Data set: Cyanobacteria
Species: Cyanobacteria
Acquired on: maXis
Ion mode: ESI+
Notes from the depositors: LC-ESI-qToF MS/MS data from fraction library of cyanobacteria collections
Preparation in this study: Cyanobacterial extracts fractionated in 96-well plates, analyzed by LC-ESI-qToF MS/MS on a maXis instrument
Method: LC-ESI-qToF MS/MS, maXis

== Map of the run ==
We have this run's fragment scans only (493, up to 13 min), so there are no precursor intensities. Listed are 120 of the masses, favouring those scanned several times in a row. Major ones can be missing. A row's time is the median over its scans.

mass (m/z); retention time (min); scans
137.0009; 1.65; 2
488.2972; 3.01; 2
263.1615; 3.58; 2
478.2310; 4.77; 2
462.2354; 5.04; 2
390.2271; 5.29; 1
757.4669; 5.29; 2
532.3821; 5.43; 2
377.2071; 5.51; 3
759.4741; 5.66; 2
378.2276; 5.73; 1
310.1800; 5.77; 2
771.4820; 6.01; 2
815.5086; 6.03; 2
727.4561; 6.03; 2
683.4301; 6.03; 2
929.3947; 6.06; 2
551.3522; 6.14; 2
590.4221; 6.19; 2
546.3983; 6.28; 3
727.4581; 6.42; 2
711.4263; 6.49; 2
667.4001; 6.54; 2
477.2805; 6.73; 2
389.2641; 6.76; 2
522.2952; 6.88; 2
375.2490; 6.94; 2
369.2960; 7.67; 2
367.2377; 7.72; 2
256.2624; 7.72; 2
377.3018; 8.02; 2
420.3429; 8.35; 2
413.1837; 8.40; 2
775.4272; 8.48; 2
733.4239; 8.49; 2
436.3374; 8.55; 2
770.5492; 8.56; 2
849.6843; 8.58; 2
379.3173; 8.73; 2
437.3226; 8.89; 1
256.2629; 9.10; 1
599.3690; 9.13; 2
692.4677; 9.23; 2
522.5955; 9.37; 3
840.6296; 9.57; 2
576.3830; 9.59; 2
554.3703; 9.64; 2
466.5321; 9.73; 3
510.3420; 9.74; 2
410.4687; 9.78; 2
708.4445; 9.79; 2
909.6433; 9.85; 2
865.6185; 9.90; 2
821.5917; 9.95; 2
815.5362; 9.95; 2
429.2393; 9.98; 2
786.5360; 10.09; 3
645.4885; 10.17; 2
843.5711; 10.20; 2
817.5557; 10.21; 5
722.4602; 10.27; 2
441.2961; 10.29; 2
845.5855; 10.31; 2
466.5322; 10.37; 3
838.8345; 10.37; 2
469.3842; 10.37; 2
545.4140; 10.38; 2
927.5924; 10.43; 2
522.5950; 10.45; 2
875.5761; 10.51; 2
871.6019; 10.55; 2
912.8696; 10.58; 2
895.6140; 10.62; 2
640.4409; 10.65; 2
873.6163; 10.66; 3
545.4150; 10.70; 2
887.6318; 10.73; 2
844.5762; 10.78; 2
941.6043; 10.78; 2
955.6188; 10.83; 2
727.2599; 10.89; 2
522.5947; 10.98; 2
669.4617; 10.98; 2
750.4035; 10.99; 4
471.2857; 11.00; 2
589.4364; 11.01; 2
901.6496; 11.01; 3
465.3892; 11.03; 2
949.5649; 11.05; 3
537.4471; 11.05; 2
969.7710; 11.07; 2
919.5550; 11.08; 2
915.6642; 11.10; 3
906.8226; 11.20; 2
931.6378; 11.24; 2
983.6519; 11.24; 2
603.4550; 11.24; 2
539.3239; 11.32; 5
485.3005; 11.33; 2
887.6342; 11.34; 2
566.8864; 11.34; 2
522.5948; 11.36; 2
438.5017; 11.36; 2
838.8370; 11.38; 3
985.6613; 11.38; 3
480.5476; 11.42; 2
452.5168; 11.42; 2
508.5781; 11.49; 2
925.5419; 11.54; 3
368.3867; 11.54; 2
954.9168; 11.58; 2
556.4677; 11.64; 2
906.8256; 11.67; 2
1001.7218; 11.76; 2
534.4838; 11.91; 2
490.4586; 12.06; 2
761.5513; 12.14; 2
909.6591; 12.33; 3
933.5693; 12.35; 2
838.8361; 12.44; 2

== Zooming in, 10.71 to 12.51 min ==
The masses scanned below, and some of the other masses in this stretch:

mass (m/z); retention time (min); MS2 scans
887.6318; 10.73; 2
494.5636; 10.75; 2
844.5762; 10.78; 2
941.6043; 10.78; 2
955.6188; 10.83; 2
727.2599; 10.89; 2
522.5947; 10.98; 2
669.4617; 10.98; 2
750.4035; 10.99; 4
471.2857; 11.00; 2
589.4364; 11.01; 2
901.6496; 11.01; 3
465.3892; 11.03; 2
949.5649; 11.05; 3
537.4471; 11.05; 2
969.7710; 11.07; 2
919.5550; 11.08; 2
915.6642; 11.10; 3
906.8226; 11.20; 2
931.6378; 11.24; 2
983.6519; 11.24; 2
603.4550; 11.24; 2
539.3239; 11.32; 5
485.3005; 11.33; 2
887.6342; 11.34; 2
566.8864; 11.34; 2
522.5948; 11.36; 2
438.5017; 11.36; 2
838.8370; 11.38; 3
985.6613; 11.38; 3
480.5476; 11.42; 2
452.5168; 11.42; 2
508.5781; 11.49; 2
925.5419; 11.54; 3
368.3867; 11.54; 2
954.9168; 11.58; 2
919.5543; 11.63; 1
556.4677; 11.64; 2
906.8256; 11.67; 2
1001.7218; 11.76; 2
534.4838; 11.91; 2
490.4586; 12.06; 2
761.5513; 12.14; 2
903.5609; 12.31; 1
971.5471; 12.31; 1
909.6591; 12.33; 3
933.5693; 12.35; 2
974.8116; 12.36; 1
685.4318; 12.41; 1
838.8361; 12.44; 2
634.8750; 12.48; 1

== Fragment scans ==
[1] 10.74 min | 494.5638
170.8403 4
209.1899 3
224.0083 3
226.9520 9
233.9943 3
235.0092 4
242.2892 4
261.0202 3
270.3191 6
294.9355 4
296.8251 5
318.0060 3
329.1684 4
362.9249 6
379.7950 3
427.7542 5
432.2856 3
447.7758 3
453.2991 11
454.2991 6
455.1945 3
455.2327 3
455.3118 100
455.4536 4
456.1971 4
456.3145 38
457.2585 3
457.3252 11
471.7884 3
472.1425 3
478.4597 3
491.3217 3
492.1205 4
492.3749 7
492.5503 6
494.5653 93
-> Tentative composition C34H72N+. A better scan would help confirm this. Some main peaks are unassigned, so the spectrum may be mixed.

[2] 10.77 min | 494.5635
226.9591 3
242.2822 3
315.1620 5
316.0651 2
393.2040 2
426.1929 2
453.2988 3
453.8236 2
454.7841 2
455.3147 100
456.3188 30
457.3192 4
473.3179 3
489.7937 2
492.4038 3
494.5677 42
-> Tentative composition C34H72N+. Some main peaks are unassigned, so the spectrum may be mixed.

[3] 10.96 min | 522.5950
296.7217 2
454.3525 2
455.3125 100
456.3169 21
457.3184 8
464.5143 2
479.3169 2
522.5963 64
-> Tentative composition C36H76N+. A better scan would help confirm this. Some main peaks are unassigned, so the spectrum may be mixed.

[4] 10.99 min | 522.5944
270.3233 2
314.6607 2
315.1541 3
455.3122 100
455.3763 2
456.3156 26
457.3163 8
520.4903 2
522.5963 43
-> Tentative composition C36H76N+. A better scan would help confirm this. Some main peaks are unassigned, so the spectrum may be mixed.

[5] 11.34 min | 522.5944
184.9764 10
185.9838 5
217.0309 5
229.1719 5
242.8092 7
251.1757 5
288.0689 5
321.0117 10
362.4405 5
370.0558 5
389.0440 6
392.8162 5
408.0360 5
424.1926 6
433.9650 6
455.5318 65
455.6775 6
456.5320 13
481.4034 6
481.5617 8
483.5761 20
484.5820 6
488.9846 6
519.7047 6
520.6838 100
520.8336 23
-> Tentative composition C36H76N+. A better scan would help confirm this.

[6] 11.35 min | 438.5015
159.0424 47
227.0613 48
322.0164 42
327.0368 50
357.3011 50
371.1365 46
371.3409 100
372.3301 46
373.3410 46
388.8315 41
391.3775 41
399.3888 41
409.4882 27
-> Tentative composition C30H64N+. A better scan would help confirm this.

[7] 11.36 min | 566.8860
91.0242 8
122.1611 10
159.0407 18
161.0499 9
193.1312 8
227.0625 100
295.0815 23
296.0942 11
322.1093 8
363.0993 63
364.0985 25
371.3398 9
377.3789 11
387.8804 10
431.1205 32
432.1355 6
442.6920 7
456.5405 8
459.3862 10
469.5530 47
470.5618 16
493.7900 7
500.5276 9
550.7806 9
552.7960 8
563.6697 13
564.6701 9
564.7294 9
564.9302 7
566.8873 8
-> Reads as salt cluster ion. A better scan would help confirm this.

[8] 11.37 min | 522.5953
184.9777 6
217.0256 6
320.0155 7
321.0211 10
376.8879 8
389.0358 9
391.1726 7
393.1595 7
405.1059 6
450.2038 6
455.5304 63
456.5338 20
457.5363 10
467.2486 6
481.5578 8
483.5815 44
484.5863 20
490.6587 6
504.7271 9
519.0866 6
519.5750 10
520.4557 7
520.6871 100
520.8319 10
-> Tentative composition C36H76N+. A better scan would help confirm this.

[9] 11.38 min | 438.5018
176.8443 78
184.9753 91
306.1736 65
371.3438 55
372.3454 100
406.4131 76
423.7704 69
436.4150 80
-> Tentative composition C30H64N+. A better scan would help confirm this.

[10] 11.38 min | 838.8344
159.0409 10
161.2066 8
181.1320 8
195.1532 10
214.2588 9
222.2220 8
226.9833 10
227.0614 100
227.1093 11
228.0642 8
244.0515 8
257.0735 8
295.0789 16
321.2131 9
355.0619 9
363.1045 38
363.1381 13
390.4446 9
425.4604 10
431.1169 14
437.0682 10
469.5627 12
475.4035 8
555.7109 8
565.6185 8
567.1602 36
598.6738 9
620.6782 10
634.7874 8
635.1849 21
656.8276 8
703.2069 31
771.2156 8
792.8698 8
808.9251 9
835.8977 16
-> Reads as salt cluster ion. A better scan would help confirm this.

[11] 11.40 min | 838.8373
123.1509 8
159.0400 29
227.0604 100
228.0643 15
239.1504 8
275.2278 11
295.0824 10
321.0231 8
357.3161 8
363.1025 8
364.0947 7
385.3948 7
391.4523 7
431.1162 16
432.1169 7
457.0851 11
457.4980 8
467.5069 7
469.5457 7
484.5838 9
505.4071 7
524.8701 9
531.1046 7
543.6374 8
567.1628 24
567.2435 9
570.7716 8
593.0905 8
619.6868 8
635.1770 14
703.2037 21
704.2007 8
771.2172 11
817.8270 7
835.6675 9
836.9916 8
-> Reads as salt cluster ion. A better scan would help confirm this.

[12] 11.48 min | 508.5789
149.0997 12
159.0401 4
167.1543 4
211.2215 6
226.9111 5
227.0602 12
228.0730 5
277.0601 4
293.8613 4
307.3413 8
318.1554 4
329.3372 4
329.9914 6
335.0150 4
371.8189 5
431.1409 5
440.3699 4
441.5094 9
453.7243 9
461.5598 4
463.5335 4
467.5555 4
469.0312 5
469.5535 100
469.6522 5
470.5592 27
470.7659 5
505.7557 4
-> Tentative composition C35H74N+. A better scan would help confirm this.

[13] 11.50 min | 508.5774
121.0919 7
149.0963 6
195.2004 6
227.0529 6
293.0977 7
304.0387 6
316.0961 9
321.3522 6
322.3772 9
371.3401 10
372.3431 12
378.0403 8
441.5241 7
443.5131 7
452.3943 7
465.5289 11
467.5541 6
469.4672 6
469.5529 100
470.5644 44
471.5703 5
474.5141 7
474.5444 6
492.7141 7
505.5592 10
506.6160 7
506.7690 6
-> Tentative composition C35H74N+. A better scan would help confirm this.

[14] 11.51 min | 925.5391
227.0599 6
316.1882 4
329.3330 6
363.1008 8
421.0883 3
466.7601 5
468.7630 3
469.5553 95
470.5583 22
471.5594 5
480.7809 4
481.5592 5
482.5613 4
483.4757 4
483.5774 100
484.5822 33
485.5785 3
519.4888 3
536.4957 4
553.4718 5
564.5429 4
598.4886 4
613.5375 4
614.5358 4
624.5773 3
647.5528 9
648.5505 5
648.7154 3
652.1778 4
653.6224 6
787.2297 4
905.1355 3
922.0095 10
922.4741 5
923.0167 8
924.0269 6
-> Tentative composition C55H74N4NaO7+. Another ion of the same compound would help confirm this. Some main peaks are unassigned, so the spectrum may be mixed.

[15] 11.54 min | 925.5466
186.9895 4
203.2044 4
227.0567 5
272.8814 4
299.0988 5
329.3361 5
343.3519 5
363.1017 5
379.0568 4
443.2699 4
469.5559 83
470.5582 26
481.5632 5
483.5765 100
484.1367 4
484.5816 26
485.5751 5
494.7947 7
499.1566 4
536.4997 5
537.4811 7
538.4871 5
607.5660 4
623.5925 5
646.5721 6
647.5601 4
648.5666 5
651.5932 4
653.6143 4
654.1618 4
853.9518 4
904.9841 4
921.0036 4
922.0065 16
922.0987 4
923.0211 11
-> Tentative composition C55H74N4NaO7+. Another ion of the same compound would help confirm this. Some main peaks are unassigned, so the spectrum may be mixed.

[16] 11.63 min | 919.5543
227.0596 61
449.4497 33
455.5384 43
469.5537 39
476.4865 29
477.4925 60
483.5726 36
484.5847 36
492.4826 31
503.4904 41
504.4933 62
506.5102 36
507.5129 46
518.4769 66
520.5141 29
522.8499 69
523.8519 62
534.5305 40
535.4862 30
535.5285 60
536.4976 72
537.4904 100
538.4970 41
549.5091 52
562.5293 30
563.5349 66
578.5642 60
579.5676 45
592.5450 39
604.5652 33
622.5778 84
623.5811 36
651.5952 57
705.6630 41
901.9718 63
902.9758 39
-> Tentative composition C47H85O13P2+. A better scan would help confirm this.
Assigned peaks: 507.5129: C34H67O2+; 535.5285: C39H67+

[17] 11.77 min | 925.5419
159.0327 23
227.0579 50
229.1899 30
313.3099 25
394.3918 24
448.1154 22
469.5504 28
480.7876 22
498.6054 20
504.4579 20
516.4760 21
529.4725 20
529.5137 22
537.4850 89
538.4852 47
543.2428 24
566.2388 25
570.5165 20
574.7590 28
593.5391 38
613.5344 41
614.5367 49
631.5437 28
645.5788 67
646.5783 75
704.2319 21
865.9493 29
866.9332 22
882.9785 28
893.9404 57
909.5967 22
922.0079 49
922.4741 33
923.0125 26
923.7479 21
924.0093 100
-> Tentative composition C55H74N4NaO7+. Another ion of the same compound would help confirm this.

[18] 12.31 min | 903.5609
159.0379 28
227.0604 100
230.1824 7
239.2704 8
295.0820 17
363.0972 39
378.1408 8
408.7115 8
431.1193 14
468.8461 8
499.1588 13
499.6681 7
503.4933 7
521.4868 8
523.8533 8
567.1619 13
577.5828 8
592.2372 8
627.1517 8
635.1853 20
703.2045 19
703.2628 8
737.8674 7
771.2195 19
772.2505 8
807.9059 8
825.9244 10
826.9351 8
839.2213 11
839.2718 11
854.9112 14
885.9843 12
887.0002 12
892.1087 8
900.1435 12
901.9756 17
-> Tentative composition C55H75N4O7+. A better scan would help confirm this.

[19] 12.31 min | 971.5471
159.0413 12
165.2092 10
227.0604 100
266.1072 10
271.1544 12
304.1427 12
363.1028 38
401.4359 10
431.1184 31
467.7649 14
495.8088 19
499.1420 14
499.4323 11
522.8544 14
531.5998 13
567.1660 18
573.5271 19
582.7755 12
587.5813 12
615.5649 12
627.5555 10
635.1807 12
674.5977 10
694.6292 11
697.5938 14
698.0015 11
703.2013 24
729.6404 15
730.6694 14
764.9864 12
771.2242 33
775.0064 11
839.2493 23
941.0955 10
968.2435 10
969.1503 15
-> Tentative composition C56H76N4NaO9+. Another ion of the same compound would help confirm this.

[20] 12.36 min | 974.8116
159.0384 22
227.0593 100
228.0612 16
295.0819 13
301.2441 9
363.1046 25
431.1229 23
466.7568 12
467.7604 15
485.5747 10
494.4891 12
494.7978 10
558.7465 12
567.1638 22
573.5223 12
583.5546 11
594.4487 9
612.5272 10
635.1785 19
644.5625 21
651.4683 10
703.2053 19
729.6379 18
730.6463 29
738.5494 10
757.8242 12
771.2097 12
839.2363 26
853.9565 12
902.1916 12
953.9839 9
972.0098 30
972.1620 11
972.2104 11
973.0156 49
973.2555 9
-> Tentative composition C63H108NO6+.

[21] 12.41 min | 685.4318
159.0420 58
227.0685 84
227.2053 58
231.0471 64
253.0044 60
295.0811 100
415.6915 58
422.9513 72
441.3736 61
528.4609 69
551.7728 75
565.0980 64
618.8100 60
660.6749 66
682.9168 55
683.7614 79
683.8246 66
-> Tentative composition C42H63NaO4P+. Another ion of the same compound would help confirm this.

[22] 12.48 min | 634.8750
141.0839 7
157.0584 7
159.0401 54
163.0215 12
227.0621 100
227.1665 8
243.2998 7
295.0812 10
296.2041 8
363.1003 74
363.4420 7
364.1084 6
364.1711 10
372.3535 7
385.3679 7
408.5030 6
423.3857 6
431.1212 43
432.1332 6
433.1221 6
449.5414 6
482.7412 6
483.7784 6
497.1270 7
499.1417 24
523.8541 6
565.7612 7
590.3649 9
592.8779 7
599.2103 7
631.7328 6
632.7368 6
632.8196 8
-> Reads as salt cluster ion. A better scan would help confirm this.

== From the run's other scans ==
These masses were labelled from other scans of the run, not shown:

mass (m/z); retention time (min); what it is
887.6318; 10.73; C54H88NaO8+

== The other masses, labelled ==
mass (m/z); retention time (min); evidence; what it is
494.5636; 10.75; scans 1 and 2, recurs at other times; tentatively C34H72N+ (the spectrum may be mixed) (perhaps background, or a peak's tail)
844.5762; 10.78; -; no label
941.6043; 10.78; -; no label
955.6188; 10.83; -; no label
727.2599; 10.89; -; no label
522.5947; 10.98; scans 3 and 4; tentatively C36H76N+ (the spectrum may be mixed)
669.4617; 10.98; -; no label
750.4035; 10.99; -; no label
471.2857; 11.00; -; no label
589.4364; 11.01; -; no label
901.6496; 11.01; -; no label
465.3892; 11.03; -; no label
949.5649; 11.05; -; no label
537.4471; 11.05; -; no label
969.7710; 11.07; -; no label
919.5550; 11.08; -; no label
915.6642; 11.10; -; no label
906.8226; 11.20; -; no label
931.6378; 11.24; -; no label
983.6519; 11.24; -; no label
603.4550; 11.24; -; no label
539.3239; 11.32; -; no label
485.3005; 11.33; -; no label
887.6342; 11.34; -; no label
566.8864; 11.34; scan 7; probably a salt cluster ion
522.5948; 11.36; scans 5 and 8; tentatively C36H76N+
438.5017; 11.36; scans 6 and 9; tentatively C30H64N+
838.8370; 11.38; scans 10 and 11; probably a salt cluster ion
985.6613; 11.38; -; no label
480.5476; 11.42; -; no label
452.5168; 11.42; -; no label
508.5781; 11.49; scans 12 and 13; tentatively C35H74N+
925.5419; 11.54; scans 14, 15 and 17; tentatively C55H74N4NaO7+ (the spectrum may be mixed)
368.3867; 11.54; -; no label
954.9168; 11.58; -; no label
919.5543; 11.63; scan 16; tentatively C47H85O13P2+
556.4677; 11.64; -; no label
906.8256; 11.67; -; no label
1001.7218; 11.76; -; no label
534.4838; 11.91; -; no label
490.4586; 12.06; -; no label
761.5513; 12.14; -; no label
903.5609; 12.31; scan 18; tentatively C55H75N4O7+
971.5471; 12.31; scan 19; tentatively C56H76N4NaO9+
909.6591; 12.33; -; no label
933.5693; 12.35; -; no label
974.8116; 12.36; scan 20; tentatively C63H108NO6+
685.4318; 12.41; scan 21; tentatively C42H63NaO4P+
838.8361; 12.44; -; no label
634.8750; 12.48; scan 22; probably a salt cluster ion